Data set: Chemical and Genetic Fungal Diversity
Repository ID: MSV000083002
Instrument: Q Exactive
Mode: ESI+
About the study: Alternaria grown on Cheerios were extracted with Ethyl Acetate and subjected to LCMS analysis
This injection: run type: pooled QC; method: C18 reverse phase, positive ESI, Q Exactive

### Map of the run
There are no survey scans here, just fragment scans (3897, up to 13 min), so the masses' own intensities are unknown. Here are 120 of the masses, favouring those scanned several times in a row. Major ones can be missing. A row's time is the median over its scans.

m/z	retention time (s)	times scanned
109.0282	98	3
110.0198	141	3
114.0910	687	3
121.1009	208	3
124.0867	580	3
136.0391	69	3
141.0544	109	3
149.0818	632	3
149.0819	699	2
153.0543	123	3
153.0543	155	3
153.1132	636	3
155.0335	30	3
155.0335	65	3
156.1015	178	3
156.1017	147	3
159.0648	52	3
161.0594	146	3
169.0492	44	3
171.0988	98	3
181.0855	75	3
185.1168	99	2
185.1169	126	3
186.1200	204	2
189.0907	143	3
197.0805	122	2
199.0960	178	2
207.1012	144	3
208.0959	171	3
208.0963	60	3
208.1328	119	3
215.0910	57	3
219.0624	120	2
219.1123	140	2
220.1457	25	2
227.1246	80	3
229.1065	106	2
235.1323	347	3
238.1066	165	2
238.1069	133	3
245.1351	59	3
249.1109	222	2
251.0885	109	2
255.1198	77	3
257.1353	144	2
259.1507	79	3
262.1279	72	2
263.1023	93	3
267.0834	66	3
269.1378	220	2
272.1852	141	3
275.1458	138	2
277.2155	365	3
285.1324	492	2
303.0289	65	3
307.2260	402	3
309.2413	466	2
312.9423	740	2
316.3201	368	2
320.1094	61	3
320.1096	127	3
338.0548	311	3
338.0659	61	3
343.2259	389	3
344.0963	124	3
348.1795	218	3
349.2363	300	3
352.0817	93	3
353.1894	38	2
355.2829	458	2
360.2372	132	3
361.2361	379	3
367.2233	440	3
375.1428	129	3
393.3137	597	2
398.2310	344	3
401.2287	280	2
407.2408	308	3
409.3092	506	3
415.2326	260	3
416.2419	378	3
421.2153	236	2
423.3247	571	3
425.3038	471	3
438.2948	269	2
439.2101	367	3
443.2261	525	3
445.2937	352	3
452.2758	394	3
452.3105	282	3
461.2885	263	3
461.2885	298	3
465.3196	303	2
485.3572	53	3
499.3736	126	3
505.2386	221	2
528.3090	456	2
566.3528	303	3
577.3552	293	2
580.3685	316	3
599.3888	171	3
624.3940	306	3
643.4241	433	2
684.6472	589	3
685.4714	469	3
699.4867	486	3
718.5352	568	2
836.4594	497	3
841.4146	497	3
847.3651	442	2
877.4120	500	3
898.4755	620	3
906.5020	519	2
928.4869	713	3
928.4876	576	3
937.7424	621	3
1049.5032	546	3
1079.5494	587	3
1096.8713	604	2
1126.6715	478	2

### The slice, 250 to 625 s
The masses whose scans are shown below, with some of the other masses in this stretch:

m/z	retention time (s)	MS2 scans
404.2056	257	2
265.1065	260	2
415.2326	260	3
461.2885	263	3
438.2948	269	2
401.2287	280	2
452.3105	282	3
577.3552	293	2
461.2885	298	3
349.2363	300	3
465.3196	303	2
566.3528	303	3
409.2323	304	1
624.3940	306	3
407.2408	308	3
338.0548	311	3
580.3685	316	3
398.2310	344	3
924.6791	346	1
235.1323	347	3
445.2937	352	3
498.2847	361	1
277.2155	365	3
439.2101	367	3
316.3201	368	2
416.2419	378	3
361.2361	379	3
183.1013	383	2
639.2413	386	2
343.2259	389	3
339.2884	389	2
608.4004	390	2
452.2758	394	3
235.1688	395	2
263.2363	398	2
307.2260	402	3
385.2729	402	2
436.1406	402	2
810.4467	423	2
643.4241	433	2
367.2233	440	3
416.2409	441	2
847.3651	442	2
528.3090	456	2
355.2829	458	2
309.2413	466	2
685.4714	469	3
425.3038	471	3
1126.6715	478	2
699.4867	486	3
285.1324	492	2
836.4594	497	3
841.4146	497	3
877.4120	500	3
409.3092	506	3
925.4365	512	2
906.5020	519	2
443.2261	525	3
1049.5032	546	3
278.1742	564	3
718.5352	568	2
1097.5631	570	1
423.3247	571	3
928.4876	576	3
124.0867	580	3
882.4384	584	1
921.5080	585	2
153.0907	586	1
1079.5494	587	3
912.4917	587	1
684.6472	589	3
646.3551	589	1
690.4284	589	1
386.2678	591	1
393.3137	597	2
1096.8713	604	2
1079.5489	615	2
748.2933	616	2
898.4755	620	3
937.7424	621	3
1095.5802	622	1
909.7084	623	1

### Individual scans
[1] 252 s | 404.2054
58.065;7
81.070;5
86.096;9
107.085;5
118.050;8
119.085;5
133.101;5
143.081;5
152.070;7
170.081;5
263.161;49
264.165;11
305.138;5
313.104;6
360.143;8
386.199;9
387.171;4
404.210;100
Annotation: Fragments with one fitting formula: 170.081 C8H12NO3+, 152.070 C8H10NO2+, 143.081 C6H11N2O2+, 133.101 C10H13+, 119.085 C9H11+, 118.050 C4H8NO3+, 107.085 C8H11+, 86.096 C5H12N+, 81.070 C6H9+, 58.065 C3H8N+. No confident formula. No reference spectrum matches.

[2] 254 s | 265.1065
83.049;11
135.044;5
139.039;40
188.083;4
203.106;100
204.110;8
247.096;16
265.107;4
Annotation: Composition C14H17O5+; not identified further. Estimated probability 1.00.
Peak formulas, by exact mass:
83.049 C5H7O+
135.044 C8H7O2+
139.039 C7H7O3+
203.106 C13H15O2+ loss of CH2O3
247.096 C14H15O4+ loss of H2O
265.107 precursor

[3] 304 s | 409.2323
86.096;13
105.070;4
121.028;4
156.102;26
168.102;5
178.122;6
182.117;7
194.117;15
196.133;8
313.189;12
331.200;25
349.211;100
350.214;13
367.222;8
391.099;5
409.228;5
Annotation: Tentative composition C21H33N2O6+. Estimated probability 0.86.
Peak formulas, by exact mass:
86.096 C5H12N+
105.070 C8H9+
121.028 C7H5O2+
156.102 C8H14NO2+
168.102 C9H14NO2+
178.122 C11H16NO+
182.117 C10H16NO2+
194.117 C11H16NO2+
196.133 C11H18NO2+
313.189 C19H25N2O2+
331.200 C19H27N2O3+ loss of C2H6O3
349.211 C19H29N2O4+ loss of C2H4O2
367.222 C19H31N2O5+ loss of C2H2O
409.228 precursor

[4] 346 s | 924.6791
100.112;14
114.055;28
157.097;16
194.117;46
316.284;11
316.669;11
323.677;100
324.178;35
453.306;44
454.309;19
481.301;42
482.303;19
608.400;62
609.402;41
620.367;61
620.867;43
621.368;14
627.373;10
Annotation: Fragments with one fitting formula: 157.097 C7H13N2O2+, 114.055 C5H8NO2+, 100.112 C6H14N+. No confident formula. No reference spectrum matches.

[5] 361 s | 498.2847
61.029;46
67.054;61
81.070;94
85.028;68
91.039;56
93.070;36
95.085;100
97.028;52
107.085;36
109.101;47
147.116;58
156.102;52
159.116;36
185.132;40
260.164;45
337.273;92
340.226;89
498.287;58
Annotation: Tentative composition C29H40NO6+. Estimated probability 0.59.
Peak formulas, by exact mass:
61.029 C2H5O2+
67.054 C5H7+
81.070 C6H9+
85.028 C4H5O2+
91.039 C3H7O3+
93.070 C7H9+
95.085 C7H11+
97.028 C5H5O2+
107.085 C8H11+
109.101 C8H13+
147.116 C11H15+
156.102 C8H14NO2+
159.116 C12H15+
185.132 C14H17+
260.164 C16H22NO2+
340.226 C22H30NO2+
498.287 precursor

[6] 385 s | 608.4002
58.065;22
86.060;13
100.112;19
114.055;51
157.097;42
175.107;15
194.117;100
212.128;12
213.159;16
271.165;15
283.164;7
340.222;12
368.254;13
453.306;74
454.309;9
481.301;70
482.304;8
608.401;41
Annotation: Ion C31H54N5O7+, likely [M+H]+ of C31H53N5O7; structure open. Estimated probability 1.00. Class: Peptidomimetics.
Structure candidates for C31H53N5O7 [M+H]+, most likely first:
CCC(C)C1NC(=O)C2CCCN2C(=O)C(C(C)CC)OC(=O)CCNC(=O)C(C)N(C)C(=O)C(C(C)CC)N(C)C1=O 0.07
CCC(C)C1N=C(O)C2CCCN2C(=O)C(CC(C)C)OC(=O)CCN=C(O)C(C)N(C)C(=O)C(C(C)CC)N(C)C1=O 0.06
other 0.87
Peak formulas, by exact mass:
58.065 C3H8N+
86.060 C4H8NO+
100.112 C6H14N+
114.055 C5H8NO2+
157.097 C7H13N2O2+
175.107 C7H15N2O3+
194.117 C11H16NO2+
212.128 C11H18NO3+
213.159 C11H21N2O2+
271.165 C13H23N2O4+
283.164 C14H23N2O4+
340.222 C17H30N3O4+
368.254 C19H34N3O4+
453.306 C23H41N4O5+
481.301 C24H41N4O6+
608.401 precursor

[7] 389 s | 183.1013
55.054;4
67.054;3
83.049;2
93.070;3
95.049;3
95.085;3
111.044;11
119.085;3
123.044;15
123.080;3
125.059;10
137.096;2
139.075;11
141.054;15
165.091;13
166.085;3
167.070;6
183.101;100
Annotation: Composition C10H15O3+; not identified further. Possibly formed in the source. Estimated probability 1.00.
Peak formulas, by exact mass:
55.054 C4H7+
67.054 C5H7+
83.049 C5H7O+
93.070 C7H9+ loss of C3H6O3
95.049 C6H7O+ loss of C4H8O2
95.085 C7H11+ loss of C3H4O3
111.044 C6H7O2+ loss of C4H8O
119.085 C9H11+ loss of CH2O2 + H2O
123.044 C7H7O2+ loss of C3H8O
123.080 C8H11O+ loss of C2H4O2
125.059 C7H9O2+ loss of C3H6O
137.096 C9H13O+ loss of CH2O2
139.075 C8H11O2+ loss of C2H4O
141.054 C7H9O3+ loss of C3H6
165.091 C10H13O2+ loss of H2O
167.070 C9H11O3+ loss of CH4
183.101 precursor

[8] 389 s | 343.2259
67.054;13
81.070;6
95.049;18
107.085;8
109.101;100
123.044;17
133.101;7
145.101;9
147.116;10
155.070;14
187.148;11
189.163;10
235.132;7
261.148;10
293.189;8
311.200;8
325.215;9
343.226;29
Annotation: Composition C22H31O3+; not identified further. Estimated probability 1.00.
Peak formulas, by exact mass:
67.054 C5H7+
81.070 C6H9+
95.049 C6H7O+
107.085 C8H11+
109.101 C8H13+
123.044 C7H7O2+
133.101 C10H13+
145.101 C11H13+
147.116 C11H15+
155.070 C8H11O3+
187.148 C14H19+
189.163 C14H21+
235.132 C14H19O3+
261.148 C16H21O3+ loss of C6H10
293.189 C21H25O+
311.200 C21H27O2+ loss of CH4O
325.215 C22H29O2+ loss of H2O
343.226 precursor

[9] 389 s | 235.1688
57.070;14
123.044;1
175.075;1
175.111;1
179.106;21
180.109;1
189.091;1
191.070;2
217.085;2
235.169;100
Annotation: Ion C15H23O2+, likely [M+H]+ of C15H22O2; structure open. Estimated probability 0.94.
Structure candidates for C15H22O2 [M+H]+, most likely first:
3,5-Ditert-butyl-4-hydroxybenzaldehyde, CC(C)(C)c1cc(C=O)cc(C(C)(C)C)c1O 0.38
3,5-Di-tert-butylsalicylaldehyde, CC(C)(C)c1cc(C=O)c(O)c(C(C)(C)C)c1 0.19
3,5-Di-tert-butylbenzoic acid, CC(C)(C)c1cc(C(=O)O)cc(C(C)(C)C)c1 0.04
other 0.39
Peak formulas, by exact mass:
57.070 C4H9+
123.044 C7H7O2+
175.111 C12H15O+ loss of C3H8O
179.106 C11H15O2+ loss of C4H8
235.169 precursor

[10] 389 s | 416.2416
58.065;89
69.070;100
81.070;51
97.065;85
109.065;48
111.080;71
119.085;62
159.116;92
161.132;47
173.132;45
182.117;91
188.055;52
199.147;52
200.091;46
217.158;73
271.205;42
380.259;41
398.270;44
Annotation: Composition C24H34NO5+; not identified further. Estimated probability 0.99.
Peak formulas, by exact mass:
58.065 C3H8N+
69.070 C5H9+
81.070 C6H9+
97.065 C6H9O+
109.065 C7H9O+
111.080 C7H11O+
119.085 C9H11+
159.116 C12H15+
161.132 C12H17+
173.132 C13H17+
182.117 C10H16NO2+
188.055 C7H10NO5+
199.147 C15H19+
200.091 C9H14NO4+
217.158 C15H21O+
271.205 C19H27O+

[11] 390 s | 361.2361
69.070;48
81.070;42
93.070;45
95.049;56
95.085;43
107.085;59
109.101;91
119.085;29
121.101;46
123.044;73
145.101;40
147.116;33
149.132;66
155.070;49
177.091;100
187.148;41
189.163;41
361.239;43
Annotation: Composition C22H33O4+; not identified further. Estimated probability 1.00.
Peak formulas, by exact mass:
69.070 C5H9+
81.070 C6H9+
93.070 C7H9+
95.049 C6H7O+
95.085 C7H11+
107.085 C8H11+
109.101 C8H13+
119.085 C9H11+
121.101 C9H13+
123.044 C7H7O2+
145.101 C11H13+
147.116 C11H15+
149.132 C11H17+
155.070 C8H11O3+
177.091 C11H13O2+
187.148 C14H19+
189.163 C14H21+
361.239 precursor

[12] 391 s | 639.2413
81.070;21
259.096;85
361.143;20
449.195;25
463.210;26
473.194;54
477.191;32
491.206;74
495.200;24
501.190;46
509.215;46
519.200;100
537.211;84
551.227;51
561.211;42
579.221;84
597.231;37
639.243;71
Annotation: [M+H]+ of C34H38O12; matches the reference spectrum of CC(=O)OC1(C)C(=O)C2=COC3(C=C2C(=C2C(=O)C(C)(OC(C)=O)C(=O)C4=COC5(CCCC(C)O5)CC42)C1=O)CCCC(C)O3. Regioisomers cannot be ruled out by MS2.
Peak formulas, by exact mass:
81.070 C6H9+
259.096 C15H15O4+
361.143 C23H21O4+
449.195 C27H29O6+
463.210 C28H31O6+
473.194 C29H29O6+
477.191 C28H29O7+
491.206 C29H31O7+
495.200 C28H31O8+
501.190 C30H29O7+
509.215 C29H33O8+
519.200 C30H31O8+
537.211 C30H33O9+
551.227 C31H35O9+ loss of C3H4O3
561.211 C32H33O9+ loss of C2H6O3
579.221 C32H35O10+ loss of C2H4O2
597.231 C32H37O11+ loss of C2H2O
639.243 precursor

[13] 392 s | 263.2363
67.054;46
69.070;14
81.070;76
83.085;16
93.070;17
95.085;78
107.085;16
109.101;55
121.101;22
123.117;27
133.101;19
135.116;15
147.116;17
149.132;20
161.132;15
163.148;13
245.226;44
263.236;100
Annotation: Composition C18H31O+; not identified further. Estimated probability 1.00.
Peak formulas, by exact mass:
67.054 C5H7+
69.070 C5H9+
81.070 C6H9+
83.085 C6H11+
93.070 C7H9+
95.085 C7H11+
107.085 C8H11+
109.101 C8H13+
121.101 C9H13+
123.117 C9H15+
133.101 C10H13+
135.116 C10H15+
147.116 C11H15+
149.132 C11H17+
161.132 C12H17+
163.148 C12H19+
245.226 C18H29+ loss of H2O
263.236 precursor

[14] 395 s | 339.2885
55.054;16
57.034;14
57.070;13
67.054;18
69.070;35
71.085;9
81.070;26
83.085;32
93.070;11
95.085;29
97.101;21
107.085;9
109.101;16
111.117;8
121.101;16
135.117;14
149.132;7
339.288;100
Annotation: Composition C21H39O3+; not identified further. Possibly formed in the source. Estimated probability 1.00.
Peak formulas, by exact mass:
55.054 C4H7+
57.034 C3H5O+
57.070 C4H9+
67.054 C5H7+
69.070 C5H9+
71.085 C5H11+
81.070 C6H9+
83.085 C6H11+
93.070 C7H9+
95.085 C7H11+
97.101 C7H13+
107.085 C8H11+
109.101 C8H13+
111.117 C8H15+
121.101 C9H13+
135.117 C10H15+
149.132 C11H17+
339.288 precursor

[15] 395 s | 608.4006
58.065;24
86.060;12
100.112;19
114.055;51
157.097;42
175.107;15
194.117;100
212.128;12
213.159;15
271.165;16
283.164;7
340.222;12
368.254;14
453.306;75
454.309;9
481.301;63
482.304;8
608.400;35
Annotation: Ion C31H54N5O7+, likely [M+H]+ of C31H53N5O7; structure open. Estimated probability 1.00.
Structure candidates for C31H53N5O7 [M+H]+, most likely first:
CCC(C)C1NC(=O)C2CCCN2C(=O)C(C(C)CC)OC(=O)CCNC(=O)C(C)N(C)C(=O)C(C(C)CC)N(C)C1=O 0.07
CCC(C)C1N=C(O)C2CCCN2C(=O)C(CC(C)C)OC(=O)CCN=C(O)C(C)N(C)C(=O)C(C(C)CC)N(C)C1=O 0.06
other 0.87
Peak formulas, by exact mass:
58.065 C3H8N+
86.060 C4H8NO+
100.112 C6H14N+
114.055 C5H8NO2+
157.097 C7H13N2O2+
175.107 C7H15N2O3+
194.117 C11H16NO2+
212.128 C11H18NO3+
213.159 C11H21N2O2+
271.165 C13H23N2O4+
283.164 C14H23N2O4+
340.222 C17H30N3O4+
368.254 C19H34N3O4+
453.306 C23H41N4O5+
481.301 C24H41N4O6+
608.400 precursor

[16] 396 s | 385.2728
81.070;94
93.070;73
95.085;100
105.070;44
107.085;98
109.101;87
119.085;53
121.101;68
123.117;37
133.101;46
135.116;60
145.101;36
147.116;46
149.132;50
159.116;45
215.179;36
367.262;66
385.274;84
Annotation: Composition C25H37O3+; not identified further. Estimated probability 1.00.
Peak formulas, by exact mass:
81.070 C6H9+
93.070 C7H9+
95.085 C7H11+
105.070 C8H9+
107.085 C8H11+
109.101 C8H13+
119.085 C9H11+
121.101 C9H13+
123.117 C9H15+
133.101 C10H13+
135.116 C10H15+
145.101 C11H13+
147.116 C11H15+
149.132 C11H17+
159.116 C12H15+
215.179 C16H23+
367.262 C25H35O2+ loss of H2O
385.274 precursor

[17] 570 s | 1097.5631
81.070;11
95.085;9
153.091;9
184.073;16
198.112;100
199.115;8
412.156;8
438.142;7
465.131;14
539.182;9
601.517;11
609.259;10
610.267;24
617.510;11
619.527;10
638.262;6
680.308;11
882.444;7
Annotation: Fragments with one fitting formula: 95.085 C7H11+, 81.070 C6H9+. No confident formula. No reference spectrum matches.

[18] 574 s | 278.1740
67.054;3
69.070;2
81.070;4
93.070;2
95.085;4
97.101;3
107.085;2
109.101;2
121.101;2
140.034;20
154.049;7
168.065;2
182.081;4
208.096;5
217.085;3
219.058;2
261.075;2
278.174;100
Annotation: Ion C16H24NO3+, likely [M+H]+ of C16H23NO3; structure open. Estimated probability 0.88.
Structure candidates for C16H23NO3 [M+H]+, most likely first:
Cordypyridone B, C=CC1(C)CC(C)CC(C)C1c1c(O)ccn(O)c1=O 0.33
CC1CC(C)C2c3c(ccn(O)c3=O)OC(C)C2(C)C1 0.16
C=CCC1CC(C)CC(C)C1c1c(O)ccn(O)c1=O 0.12
Hypocrellutin A, CC1CC(C)C2c3c(ccn(O)c3=O)OC(C)(C1)C2C 0.10
other 0.29
Peak formulas, by exact mass:
67.054 C5H7+
69.070 C5H9+
81.070 C6H9+
93.070 C7H9+
95.085 C7H11+
97.101 C7H13+
107.085 C8H11+
109.101 C8H13+
121.101 C9H13+
140.034 C6H6NO3+
154.049 C7H8NO3+
168.065 C8H10NO3+
182.081 C9H12NO3+ loss of C7H12
208.096 C11H14NO3+ loss of C5H10
278.174 precursor

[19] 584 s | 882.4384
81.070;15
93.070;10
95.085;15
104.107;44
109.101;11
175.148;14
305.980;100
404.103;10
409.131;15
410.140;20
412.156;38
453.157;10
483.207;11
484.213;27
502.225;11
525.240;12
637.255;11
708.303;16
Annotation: Fragments with one fitting formula: 109.101 C8H13+, 104.107 C5H14NO+, 95.085 C7H11+, 93.070 C7H9+, 81.070 C6H9+. No confident formula. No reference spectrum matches.

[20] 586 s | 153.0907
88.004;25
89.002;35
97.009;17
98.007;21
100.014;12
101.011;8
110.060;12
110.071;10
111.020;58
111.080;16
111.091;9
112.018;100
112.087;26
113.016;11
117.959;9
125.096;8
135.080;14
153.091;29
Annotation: Composition C9H13O2+; not identified further. This scan alone may not settle the call. Much of the strong signal is not assigned to this ion.

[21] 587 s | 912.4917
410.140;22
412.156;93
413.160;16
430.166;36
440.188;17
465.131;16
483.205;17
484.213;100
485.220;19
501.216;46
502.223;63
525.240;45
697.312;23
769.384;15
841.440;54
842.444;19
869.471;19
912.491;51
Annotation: No confident formula. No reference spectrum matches.

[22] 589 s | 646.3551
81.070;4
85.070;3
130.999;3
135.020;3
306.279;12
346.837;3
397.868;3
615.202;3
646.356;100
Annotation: Tentative composition C31H53KN5O7+. Another ion of the same compound would help confirm this. Estimated probability 0.56.
Peak formulas, by exact mass:
81.070 C6H9+
135.020 C6H8KO+
306.279 C20H36NO+
646.356 precursor

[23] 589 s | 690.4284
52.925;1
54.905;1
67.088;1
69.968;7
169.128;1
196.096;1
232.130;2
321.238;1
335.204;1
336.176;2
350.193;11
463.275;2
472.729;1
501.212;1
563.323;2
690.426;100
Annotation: Ion C35H61N3NaO9+, likely [M+Na]+ of C35H61N3O9; structure open. Estimated probability 0.89. Class: Peptidomimetics.
Structure candidates for C35H61N3O9 [M+Na]+, most likely first:
Enniatin A1, CCC(C)C1C(=O)OC(C(C)C)C(=O)N(C)C(C(C)CC)C(=O)OC(C(C)C)C(=O)N(C)C(C(C)C)C(=O)OC(C(C)C)C(=O)N1C 0.23
Enniatin I, CCC(C)C1OC(=O)C(C(C)C)N(C)C(=O)C(C(C)C)OC(=O)C(C(C)C)N(C)C(=O)C(C(C)CC)OC(=O)C(C(C)C)N(C)C1=O 0.09
Enniatin G, CC(C)CC1C(=O)OC(C(C)C)C(=O)N(C)C(C(C)C)C(=O)OC(C(C)C)C(=O)N(C)C(CC(C)C)C(=O)OC(C(C)C)C(=O)N1C 0.08
Enniatin E, CCC(C)C1C(=O)OC(C(C)C)C(=O)N(C)C(C(C)C)C(=O)OC(C(C)C)C(=O)N(C)C(CC(C)C)C(=O)OC(C(C)C)C(=O)N1C 0.07
other 0.53
Peak formulas, by exact mass:
196.096 C10H14NO3+
232.130 C12H19NNaO2+
321.238 C15H33N2O5+
350.193 C17H29NNaO5+
463.275 C23H40N2NaO6+
690.426 precursor

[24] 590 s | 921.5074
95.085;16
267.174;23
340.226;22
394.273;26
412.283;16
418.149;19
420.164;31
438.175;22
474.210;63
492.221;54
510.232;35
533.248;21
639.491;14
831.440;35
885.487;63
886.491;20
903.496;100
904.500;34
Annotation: Precursor loses H2O to 903.496, 2 H2O to 885.487. Fragments with one fitting formula: 95.085 C7H11+. No confident formula. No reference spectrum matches.

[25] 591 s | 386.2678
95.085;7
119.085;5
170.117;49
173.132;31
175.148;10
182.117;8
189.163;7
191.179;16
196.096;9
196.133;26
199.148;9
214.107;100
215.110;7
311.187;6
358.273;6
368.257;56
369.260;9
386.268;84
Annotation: Ion C24H36NO3+, likely [M+H]+ of C24H35NO3; structure open. Estimated probability 0.92.
Peak formulas, by exact mass:
95.085 C7H11+
119.085 C9H11+
170.117 C9H16NO2+
173.132 C13H17+
175.148 C13H19+
182.117 C10H16NO2+
189.163 C14H21+
191.179 C14H23+
196.096 C10H14NO3+
196.133 C11H18NO2+
199.148 C15H19+
358.273 C23H36NO2+ loss of CO
368.257 C24H34NO2+ loss of H2O
386.268 precursor

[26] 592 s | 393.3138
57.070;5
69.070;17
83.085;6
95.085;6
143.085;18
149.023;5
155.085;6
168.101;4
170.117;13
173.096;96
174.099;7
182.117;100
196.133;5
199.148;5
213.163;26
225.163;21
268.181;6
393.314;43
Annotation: Tentative composition C28H41O+. Estimated probability 0.63.
Structure candidates, most likely first:
Ananstrep C, CC(C)C(C)C=CC(C)C1CCC2C3=C(CCC21C)C1(C)CCC(O)CC12OC2C3O as [M+H-2H2O]+ 0.06
Ergosterol peroxide, CC(C)C(C)C=CC(C)C1CCC2C1(C)CCC1C23C=CC2(CC(O)CCC12C)OO3 as [M+H-2H2O]+ 0.04
Cc1c2c(cc3c1CCC1(C)C3CCC1C(C)C=CC(C)C(C)C)CCC(=O)C2 as [M+H]+ (in silico) 0.03
other 0.87
Peak formulas, by exact mass:
57.070 C4H9+
69.070 C5H9+
83.085 C6H11+
95.085 C7H11+
143.085 C11H11+
155.085 C12H11+
173.096 C12H13O+
199.148 C15H19+
213.163 C16H21+
225.163 C17H21+
393.314 precursor

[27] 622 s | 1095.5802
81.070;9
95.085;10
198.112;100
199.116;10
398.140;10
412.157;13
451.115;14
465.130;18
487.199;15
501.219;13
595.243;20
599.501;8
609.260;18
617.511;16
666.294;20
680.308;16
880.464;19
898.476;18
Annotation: Fragments with one fitting formula: 95.085 C7H11+, 81.070 C6H9+. No confident formula. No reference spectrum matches.

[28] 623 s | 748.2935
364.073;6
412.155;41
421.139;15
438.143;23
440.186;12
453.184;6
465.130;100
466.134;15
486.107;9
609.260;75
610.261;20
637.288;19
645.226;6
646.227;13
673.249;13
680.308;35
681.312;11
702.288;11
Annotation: Precursor loses CH2O2 to 702.288. No confident formula. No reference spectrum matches.

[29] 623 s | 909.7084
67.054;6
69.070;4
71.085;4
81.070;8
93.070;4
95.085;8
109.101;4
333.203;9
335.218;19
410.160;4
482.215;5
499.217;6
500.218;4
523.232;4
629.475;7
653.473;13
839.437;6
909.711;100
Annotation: Tentative composition C55H98NaO8+.
Peak formulas, by exact mass:
67.054 C5H7+
69.070 C5H9+
71.085 C5H11+
81.070 C6H9+
93.070 C7H9+
95.085 C7H11+
109.101 C8H13+
333.203 C18H30NaO4+
335.218 C18H32NaO4+
653.473 C39H66NaO6+
909.711 precursor

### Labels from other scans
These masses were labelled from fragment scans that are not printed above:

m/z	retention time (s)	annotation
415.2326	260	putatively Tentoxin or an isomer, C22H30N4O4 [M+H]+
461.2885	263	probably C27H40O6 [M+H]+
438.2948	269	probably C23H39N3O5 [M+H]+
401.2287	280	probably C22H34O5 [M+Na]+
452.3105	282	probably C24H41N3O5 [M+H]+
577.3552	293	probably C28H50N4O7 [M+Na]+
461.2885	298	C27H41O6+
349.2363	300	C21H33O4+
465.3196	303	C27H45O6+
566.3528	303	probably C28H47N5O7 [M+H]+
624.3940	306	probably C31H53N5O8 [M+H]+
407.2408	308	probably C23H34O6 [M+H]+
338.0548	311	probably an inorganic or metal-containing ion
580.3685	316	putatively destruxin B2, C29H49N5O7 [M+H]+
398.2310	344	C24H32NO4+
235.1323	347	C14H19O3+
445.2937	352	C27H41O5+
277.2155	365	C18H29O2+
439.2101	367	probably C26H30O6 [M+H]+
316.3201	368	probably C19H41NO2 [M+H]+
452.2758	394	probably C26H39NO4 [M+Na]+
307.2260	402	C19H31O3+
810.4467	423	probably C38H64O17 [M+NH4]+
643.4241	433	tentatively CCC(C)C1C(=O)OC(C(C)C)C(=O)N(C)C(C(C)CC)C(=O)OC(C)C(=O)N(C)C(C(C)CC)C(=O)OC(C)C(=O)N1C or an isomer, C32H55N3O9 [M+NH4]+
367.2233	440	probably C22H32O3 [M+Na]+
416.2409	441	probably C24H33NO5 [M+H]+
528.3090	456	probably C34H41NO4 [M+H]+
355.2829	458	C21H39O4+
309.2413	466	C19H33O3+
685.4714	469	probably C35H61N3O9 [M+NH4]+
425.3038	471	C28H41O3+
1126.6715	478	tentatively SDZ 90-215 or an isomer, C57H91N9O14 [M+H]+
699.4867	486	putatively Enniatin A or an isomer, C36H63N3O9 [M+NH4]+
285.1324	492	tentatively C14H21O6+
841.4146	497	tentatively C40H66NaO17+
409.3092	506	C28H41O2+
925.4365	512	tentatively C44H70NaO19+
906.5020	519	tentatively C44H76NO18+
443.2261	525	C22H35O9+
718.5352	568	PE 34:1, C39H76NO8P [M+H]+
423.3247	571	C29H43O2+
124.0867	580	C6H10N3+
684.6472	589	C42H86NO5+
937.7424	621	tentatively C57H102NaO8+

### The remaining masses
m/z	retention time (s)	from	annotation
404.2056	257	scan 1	unknown
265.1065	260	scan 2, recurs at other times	C14H17O5+ (perhaps background, or a peak's tail)
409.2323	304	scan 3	tentatively C21H33N2O6+
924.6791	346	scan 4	unknown
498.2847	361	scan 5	tentatively C29H40NO6+
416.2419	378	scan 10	C24H34NO5+
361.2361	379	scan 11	C22H33O4+
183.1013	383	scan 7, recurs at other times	C10H15O3+ (perhaps background, or a peak's tail)
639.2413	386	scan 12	putatively CC(=O)OC1(C)C(=O)C2=COC3(C=C2C(=C2C(=O)C(C)(OC(C)=O)C(=O)C4=COC5(CCCC(C)O5)CC42)C1=O)CCCC(C)O3, C34H38O12 [M+H]+
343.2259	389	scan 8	C22H31O3+
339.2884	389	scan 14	C21H39O3+
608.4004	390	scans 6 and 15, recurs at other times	probably C31H53N5O7 [M+H]+ (perhaps background, or a peak's tail)
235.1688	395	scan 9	probably C15H22O2 [M+H]+
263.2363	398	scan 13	C18H31O+
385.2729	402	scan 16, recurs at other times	C25H37O3+ (perhaps background, or a peak's tail)
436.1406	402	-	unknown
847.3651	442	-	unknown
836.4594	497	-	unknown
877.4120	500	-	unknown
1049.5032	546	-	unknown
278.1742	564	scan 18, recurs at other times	probably C16H23NO3 [M+H]+ (perhaps background, or a peak's tail)
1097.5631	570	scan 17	unknown
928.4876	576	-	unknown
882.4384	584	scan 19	unknown
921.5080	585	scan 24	unknown
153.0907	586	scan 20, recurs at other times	probably C9H13O2+ (the spectrum may be mixed) (perhaps background, or a peak's tail)
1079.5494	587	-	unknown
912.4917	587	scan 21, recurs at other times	unknown (perhaps background, or a peak's tail)
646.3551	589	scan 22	tentatively C31H53KN5O7+
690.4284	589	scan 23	probably C35H61N3O9 [M+Na]+
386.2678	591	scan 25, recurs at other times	probably C24H35NO3 [M+H]+ (perhaps background, or a peak's tail)
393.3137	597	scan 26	tentatively C28H41O+
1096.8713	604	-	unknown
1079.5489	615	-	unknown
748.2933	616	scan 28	unknown
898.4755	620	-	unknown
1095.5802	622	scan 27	unknown
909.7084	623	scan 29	tentatively C55H98NaO8+